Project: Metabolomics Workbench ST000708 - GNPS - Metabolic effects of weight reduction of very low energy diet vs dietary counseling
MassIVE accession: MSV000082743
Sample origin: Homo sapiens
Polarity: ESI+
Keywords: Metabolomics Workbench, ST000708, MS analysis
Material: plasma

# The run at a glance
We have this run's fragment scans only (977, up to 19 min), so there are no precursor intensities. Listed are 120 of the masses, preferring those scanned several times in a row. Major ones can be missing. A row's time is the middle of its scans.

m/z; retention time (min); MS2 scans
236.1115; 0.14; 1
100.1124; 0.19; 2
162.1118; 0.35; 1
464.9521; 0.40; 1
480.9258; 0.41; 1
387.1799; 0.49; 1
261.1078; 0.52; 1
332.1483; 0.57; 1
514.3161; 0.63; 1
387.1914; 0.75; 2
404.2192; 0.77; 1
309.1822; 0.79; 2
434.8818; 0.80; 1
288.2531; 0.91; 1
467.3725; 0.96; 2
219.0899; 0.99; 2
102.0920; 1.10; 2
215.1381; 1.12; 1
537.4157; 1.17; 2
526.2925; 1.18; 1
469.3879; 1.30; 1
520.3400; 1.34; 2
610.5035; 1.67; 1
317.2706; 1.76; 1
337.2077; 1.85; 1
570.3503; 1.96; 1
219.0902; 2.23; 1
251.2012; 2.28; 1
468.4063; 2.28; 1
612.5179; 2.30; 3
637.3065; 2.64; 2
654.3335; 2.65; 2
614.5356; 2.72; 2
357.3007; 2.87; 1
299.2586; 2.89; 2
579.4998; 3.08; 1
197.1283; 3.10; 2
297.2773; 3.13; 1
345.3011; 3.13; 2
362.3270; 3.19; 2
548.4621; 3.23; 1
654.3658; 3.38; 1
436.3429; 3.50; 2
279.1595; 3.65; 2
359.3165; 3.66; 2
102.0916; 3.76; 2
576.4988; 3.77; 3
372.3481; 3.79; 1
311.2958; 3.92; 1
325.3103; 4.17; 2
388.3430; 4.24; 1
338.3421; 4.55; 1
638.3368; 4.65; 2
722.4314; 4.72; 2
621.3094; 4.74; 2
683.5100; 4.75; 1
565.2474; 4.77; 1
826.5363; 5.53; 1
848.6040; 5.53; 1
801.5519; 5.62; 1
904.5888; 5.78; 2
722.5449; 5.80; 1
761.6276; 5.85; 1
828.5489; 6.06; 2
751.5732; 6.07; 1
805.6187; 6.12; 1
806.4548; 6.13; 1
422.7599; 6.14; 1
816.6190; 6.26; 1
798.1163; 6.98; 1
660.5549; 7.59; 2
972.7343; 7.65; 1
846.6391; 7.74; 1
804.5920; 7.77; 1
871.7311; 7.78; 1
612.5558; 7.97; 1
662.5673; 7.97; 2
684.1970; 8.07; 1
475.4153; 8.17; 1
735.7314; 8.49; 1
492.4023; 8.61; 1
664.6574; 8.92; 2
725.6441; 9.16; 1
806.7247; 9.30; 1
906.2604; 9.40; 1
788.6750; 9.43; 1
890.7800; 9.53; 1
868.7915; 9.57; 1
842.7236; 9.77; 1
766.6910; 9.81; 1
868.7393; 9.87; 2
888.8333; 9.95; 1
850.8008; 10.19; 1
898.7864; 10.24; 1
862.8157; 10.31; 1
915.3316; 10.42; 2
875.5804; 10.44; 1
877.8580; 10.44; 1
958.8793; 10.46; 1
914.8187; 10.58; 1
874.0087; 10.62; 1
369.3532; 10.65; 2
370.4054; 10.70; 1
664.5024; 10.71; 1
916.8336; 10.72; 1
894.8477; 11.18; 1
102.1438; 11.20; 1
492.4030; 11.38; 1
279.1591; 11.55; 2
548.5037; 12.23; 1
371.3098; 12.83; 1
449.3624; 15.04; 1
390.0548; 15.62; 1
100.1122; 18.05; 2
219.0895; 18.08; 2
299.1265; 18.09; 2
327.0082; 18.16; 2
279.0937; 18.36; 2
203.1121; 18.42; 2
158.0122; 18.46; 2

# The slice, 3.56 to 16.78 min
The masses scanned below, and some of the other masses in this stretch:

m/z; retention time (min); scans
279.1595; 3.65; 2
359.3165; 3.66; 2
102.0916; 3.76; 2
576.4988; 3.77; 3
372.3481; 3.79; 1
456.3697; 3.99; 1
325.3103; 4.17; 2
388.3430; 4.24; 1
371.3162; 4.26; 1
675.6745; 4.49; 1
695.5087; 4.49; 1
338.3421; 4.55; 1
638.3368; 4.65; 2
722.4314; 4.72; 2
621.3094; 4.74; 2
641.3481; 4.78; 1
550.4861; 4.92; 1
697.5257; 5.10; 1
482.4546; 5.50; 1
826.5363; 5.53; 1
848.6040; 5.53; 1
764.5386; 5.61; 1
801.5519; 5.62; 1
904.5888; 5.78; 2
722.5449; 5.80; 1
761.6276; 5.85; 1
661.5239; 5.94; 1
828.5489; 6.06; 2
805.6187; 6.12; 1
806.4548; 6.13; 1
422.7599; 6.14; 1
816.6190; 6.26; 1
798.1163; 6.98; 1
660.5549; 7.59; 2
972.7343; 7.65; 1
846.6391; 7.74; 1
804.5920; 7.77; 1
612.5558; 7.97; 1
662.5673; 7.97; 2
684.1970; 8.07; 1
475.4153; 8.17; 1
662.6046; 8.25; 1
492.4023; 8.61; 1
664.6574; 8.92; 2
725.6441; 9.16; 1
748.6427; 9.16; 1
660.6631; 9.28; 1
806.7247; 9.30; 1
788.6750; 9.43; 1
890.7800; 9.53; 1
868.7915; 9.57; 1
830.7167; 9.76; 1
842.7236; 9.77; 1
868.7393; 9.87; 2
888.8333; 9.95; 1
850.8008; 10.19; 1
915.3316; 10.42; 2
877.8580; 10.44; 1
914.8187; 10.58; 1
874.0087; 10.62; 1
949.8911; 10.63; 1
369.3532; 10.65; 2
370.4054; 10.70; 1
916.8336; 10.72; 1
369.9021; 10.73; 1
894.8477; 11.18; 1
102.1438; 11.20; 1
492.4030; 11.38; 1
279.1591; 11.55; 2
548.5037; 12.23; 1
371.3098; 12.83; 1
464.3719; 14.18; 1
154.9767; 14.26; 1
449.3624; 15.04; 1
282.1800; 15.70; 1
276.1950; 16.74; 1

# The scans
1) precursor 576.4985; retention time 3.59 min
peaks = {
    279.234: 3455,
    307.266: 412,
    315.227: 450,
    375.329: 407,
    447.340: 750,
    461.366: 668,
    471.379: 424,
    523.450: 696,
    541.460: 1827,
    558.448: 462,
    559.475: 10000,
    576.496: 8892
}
C36H66NO4+; most likely C36H62O4 as [M+NH4]+. No structure assigned.
Peaks:
  576.496 C36H66NO4+ (precursor)
  559.475 C36H63O4+ (NH3 lost)
  541.460 C36H61O3+ (H2O + NH3 lost)
  523.450 C36H59O2+ (2 H2O + NH3 lost)
  461.366 C29H49O4+
  279.234 C18H31O2+

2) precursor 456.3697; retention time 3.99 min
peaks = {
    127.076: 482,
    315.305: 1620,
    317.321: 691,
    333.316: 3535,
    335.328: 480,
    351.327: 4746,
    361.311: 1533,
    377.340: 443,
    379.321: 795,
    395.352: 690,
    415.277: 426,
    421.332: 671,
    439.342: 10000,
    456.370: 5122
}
C26H50NO5+; most likely C26H46O5 as [M+NH4]+. No structure assigned.
Structure candidates for C26H46O5 [M+NH4]+, most likely first:
  CCCCCCCCCCCCCCCCCC=C1CC(CO)(COC(C)=O)OC1=O: 46%
  none of these: 54%
Peaks:
  456.370 C26H50NO5+ (precursor)
  439.342 C26H47O5+ (NH3 lost)
  421.332 C26H45O4+ (H2O + NH3 lost)
  395.352 C25H47O3+ (CH3NO2 lost)
  379.321 C24H43O3+ (C2H7NO2 lost)
  377.340 C25H45O2+ (CH5NO3 lost)
  361.311 C24H41O2+
  351.327 C23H43O2+
  333.316 C23H41O+
  317.321 C23H41+
  315.305 C23H39+
  127.076 C7H11O2+

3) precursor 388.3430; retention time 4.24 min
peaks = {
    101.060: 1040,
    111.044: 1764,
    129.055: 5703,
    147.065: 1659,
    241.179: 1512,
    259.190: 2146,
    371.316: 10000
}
The ion is C22H46NO4+. Class: Fatty Acyls.
Peaks:
  371.316 C22H43O4+ (NH3 lost)
  259.190 C14H27O4+
  147.065 C6H11O4+
  129.055 C6H9O3+
  111.044 C6H7O2+
  101.060 C5H9O2+

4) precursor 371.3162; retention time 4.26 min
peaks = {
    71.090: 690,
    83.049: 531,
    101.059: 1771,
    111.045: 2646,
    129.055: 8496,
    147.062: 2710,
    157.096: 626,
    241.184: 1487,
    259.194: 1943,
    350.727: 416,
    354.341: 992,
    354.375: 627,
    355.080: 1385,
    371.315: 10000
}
[M+H]+ of C22H42O4, probably Di(2-ethylhexyl) adipate, CCCCC(CC)COC(=O)CCCCC(=O)OCC(CC)CCCC. Class: Fatty Acyls. This scan alone may not settle the call.
Structure candidates for C22H42O4 [M+H]+, most likely first:
  Di(2-ethylhexyl) adipate, CCCCC(CC)COC(=O)CCCCC(=O)OCC(CC)CCCC: 83%
  none of these: 17%
Peaks:
  371.315 C22H43O4+ (precursor)
  129.055 C6H9O3+
  111.045 C6H7O2+
  101.059 C5H9O2+
  83.049 C5H7O+

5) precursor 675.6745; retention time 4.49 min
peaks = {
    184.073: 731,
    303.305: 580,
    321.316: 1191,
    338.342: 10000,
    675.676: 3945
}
The ion is C44H87N2O2+. Class: Fatty Acyls.
Peaks:
  675.676 C44H87N2O2+ (precursor)
  338.342 C22H44NO+
  321.316 C22H41O+
  303.305 C22H39+

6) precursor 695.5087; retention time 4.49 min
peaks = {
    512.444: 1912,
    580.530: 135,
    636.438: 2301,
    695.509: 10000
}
C37H73N2NaO6P+; most likely C37H73N2O6P as [M+Na]+. No structure assigned. Class: Sphingolipids.
Peaks:
  695.509 C37H73N2NaO6P+ (precursor)
  636.438 C34H64NNaO6P+ (C3H9N lost)

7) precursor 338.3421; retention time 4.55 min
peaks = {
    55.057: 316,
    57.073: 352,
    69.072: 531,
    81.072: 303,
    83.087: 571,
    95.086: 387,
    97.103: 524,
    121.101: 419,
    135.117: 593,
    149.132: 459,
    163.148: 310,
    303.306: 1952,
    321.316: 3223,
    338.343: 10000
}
The ion is C22H44NO+.
Peaks:
  338.343 C22H44NO+ (precursor)
  321.316 C22H41O+ (NH3 lost)
  303.306 C22H39+ (H2O + NH3 lost)
  163.148 C12H19+
  149.132 C11H17+
  135.117 C10H15+
  121.101 C9H13+
  95.086 C7H11+

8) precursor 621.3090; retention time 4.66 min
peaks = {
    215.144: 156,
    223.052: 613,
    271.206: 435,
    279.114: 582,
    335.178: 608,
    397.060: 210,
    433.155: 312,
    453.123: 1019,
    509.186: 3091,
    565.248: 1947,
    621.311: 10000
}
C33H51O7P2+; most likely C33H50O7P2 as [M+H]+. No structure assigned. Class: Benzene and substituted derivatives.
Peaks:
  621.311 C33H51O7P2+ (precursor)
  565.248 C29H43O7P2+ (C4H8 lost)
  509.186 C25H35O7P2+
  453.123 C21H27O7P2+
  433.155 C19H31O7P2+
  397.060 C17H19O7P2+
  335.178 C19H28O3P+
  271.206 C19H27O+
  223.052 C11H12O3P+
  215.144 C15H19O+

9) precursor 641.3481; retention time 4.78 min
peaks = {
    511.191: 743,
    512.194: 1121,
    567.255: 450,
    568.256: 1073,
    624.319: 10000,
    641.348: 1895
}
Neutral losses: NH3 to 624.319. Tentative formulas, best first: C38H49ClF3N2O+ 0.10; C37H49F3N2O2P+ 0.09.

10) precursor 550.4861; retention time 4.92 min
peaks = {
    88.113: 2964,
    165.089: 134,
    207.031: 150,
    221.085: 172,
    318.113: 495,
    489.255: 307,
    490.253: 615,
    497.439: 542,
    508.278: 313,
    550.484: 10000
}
Fragments with one fitting formula: 88.113 C5H14N+. Tentative formulas, best first: C34H64NO4+ 0.17.

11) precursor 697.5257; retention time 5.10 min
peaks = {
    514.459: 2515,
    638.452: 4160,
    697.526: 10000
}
[M+Na]+ of SM 32:1;O2, C37H75N2O6P.
Peaks:
  697.526 C37H75N2NaO6P+ (precursor)
  638.452 C34H66NNaO6P+ (C3H9N lost)

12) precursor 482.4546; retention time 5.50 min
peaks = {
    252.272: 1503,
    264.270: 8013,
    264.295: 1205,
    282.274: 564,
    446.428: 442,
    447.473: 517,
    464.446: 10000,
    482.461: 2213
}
A weak lead: Cer 30:1;O2, C30H59NO3, [M+H]+.
Peaks:
  482.461 C30H60NO3+ (precursor)
  464.446 C30H58NO2+ (H2O lost)
  264.270 C18H34N+

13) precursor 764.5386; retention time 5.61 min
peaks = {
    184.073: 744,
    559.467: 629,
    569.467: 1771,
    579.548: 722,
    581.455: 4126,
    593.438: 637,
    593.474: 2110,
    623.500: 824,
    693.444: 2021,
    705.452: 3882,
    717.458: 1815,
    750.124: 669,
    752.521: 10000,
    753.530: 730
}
Ion formula probably C40H79NO10P+. This scan alone may not settle the call.

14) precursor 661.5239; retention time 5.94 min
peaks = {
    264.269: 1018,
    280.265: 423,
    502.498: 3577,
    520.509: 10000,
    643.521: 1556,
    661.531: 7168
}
Probably PE-Cer 34:1;O2, C36H73N2O6P, as [M+H]+.
Peaks:
  661.531 C36H74N2O6P+ (precursor)
  643.521 C36H72N2O5P+ (H2O lost)
  520.509 C34H66NO2+
  502.498 C34H64NO+
  280.265 C18H34NO+
  264.269 C18H34N+

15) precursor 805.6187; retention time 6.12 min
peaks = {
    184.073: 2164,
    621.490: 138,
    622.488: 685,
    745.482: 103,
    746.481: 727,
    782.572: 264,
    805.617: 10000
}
Ion formula probably C45H87N2NaO6P+. This ion alone may not settle the call.

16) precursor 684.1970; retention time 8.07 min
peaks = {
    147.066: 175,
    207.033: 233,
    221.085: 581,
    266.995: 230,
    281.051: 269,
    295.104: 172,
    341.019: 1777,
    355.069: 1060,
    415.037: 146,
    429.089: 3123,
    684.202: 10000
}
Likely siloxane background ion.

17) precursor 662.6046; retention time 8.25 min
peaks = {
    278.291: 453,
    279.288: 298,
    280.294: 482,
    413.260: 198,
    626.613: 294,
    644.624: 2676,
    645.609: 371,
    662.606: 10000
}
The ion is C40H81NNaO4+. This ion alone may not settle the call.

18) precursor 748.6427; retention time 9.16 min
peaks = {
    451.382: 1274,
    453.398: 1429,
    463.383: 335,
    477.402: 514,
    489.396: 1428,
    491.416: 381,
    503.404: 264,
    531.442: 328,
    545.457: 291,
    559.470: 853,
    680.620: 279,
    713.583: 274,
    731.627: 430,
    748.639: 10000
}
Level 4: C46H86NO6+.
Peaks:
  748.639 C46H86NO6+ (precursor)
  680.620 C42H82NO5+ (C4H4O lost)
  559.470 C36H63O4+
  545.457 C35H61O4+
  531.442 C34H59O4+
  489.396 C31H53O4+

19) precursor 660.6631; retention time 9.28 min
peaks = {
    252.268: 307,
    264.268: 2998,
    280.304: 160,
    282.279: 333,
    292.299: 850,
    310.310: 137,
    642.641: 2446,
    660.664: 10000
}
Ion formula probably C44H86NO2+. Class: Sphingolipids.
Peaks:
  660.664 C44H86NO2+ (precursor)
  310.310 C20H40NO+
  292.299 C20H38N+
  282.279 C18H36NO+
  264.268 C18H34N+
  252.268 C17H34N+

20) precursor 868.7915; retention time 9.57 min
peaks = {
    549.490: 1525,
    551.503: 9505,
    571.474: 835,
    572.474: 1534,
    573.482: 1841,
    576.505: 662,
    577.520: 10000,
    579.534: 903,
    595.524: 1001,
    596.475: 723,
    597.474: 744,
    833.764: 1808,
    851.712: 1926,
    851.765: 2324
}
Ion formula probably C53H106NO7+.

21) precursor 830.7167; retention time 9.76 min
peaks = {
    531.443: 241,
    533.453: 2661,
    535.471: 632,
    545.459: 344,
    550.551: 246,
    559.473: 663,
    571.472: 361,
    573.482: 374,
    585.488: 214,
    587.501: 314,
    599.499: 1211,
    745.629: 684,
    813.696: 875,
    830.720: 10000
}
The ion is C52H96NO6+.

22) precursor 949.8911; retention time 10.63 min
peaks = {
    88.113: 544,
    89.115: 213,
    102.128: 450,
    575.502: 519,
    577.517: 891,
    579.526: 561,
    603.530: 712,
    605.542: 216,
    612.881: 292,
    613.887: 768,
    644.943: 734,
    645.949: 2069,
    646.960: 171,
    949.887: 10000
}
Fragments with one fitting formula: 102.128 C6H16N+, 88.113 C5H14N+.

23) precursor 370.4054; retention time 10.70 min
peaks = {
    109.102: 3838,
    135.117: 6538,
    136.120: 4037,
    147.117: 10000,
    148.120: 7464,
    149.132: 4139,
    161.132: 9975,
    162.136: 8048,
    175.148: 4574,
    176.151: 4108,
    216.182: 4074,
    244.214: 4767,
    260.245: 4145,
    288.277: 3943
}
Fragments with one fitting formula: 161.132 C12H17+, 149.132 C11H17+, 147.117 C11H15+, 135.117 C10H15+, 109.102 C8H13+.

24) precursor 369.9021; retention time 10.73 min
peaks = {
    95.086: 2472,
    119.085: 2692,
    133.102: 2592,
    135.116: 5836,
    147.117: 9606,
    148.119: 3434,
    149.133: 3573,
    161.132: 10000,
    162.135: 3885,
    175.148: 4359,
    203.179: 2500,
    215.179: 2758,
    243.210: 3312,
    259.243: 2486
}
Fragments with one fitting formula: 161.132 C12H17+, 149.133 C11H17+, 147.117 C11H15+, 135.116 C10H15+, 133.102 C10H13+, 119.085 C9H11+, 95.086 C7H11+.

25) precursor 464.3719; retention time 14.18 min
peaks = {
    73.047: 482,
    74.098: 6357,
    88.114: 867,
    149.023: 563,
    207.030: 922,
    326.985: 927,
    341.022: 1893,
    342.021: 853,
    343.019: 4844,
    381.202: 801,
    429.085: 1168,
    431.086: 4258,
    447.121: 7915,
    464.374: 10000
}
Ion formula probably C28H50NO4+. This scan alone may not settle the call. Some main peaks are unassigned, so the spectrum may be mixed.

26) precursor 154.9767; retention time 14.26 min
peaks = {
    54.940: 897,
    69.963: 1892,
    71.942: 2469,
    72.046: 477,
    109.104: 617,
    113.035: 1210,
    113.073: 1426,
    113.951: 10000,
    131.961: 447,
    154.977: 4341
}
Likely inorganic or metal-containing ion.

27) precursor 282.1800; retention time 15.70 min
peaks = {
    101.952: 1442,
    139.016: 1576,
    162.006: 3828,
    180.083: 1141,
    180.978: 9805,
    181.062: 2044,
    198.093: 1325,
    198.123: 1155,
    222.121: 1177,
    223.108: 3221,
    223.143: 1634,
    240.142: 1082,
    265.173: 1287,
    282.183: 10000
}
Neutral losses: C3H9N to 223.108.

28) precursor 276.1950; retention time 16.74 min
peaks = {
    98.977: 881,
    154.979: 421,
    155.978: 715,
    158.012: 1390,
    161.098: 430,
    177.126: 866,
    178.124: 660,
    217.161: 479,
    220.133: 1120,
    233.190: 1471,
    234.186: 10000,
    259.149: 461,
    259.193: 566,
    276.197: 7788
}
Neutral losses: C2H2O to 234.186, HNCO to 233.190, C4H8 to 220.133. Tentative formulas, best first: C17H26NO2+ 0.64. If right, neutral C17H25NO2, [M+H]+. If C17H26NO2+: peaks explained: 234.186 C15H24NO+, 233.190 C16H25O+, 220.133 C13H18NO2+, 177.126 C12H17O+.

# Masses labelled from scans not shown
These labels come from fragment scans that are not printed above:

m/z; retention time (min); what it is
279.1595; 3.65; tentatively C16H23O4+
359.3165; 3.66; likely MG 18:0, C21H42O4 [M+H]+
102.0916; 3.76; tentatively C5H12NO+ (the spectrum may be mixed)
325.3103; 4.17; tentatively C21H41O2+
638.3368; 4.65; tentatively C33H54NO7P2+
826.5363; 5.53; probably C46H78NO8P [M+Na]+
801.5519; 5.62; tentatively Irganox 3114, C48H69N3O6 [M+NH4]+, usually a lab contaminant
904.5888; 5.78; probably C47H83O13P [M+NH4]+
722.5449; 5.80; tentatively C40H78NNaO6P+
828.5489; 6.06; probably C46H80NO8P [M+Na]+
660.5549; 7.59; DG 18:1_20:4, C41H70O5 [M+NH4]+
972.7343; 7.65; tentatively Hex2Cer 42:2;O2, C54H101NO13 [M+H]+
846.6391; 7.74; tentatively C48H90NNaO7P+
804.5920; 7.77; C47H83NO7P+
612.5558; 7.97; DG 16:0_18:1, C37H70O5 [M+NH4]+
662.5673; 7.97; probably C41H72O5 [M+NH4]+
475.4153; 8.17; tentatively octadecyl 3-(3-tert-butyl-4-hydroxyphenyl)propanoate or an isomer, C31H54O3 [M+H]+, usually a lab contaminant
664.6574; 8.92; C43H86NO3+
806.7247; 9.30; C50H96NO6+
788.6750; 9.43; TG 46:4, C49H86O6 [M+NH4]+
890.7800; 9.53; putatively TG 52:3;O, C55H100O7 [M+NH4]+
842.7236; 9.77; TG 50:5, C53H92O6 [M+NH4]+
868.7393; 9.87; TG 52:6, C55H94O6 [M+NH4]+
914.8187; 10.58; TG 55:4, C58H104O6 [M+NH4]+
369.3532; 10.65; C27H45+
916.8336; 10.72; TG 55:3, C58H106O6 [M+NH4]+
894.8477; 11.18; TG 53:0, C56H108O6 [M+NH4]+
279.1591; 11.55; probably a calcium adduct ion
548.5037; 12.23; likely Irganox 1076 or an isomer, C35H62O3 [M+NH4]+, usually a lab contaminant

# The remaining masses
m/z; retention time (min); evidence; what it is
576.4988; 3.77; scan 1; probably C36H62O4 [M+NH4]+
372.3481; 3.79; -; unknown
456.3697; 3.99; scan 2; probably C26H46O5 [M+NH4]+
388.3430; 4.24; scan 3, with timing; probably [M+NH4]+ of the molecule that gives 371.3162 (likely Di(2-ethylhexyl) adipate), usually a lab contaminant
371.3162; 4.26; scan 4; likely Di(2-ethylhexyl) adipate, C22H42O4 [M+H]+, usually a lab contaminant
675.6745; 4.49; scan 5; C44H87N2O2+
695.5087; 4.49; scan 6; probably C37H73N2O6P [M+Na]+
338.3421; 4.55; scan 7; C22H44NO+
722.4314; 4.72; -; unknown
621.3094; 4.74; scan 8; probably C33H50O7P2 [M+H]+
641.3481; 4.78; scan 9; unknown
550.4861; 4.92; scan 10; unknown
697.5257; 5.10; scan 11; SM 32:1;O2, C37H75N2O6P [M+Na]+
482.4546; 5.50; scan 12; tentatively Cer 30:1;O2, C30H59NO3 [M+H]+
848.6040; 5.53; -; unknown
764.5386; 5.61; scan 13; tentatively C40H79NO10P+
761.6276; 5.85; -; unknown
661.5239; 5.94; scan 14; likely PE-Cer 34:1;O2, C36H73N2O6P [M+H]+
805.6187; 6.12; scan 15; tentatively C45H87N2NaO6P+
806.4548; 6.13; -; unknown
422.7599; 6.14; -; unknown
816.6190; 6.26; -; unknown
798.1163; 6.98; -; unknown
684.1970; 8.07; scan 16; probably a siloxane background ion
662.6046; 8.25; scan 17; probably C40H81NNaO4+
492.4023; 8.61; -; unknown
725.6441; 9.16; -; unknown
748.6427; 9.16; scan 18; C46H86NO6+
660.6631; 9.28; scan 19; tentatively C44H86NO2+
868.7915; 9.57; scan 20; tentatively C53H106NO7+
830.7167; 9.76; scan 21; probably C52H96NO6+
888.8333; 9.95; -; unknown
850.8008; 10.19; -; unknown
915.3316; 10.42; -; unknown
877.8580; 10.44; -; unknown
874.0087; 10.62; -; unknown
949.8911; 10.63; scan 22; unknown
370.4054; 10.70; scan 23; unknown
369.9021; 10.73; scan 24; unknown
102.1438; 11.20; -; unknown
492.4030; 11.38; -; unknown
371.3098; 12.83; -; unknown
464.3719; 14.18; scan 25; tentatively C28H50NO4+ (the spectrum may be mixed)
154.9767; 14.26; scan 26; probably an inorganic or metal-containing ion
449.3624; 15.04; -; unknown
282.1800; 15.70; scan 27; unknown
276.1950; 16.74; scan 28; unknown

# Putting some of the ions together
- At 4.26 min, 2 masses probably come from one molecule, likely Di(2-ethylhexyl) adipate (C22H42O4), usually a lab contaminant: 371.3162 [M+H]+ and 388.3430 [M+NH4]+.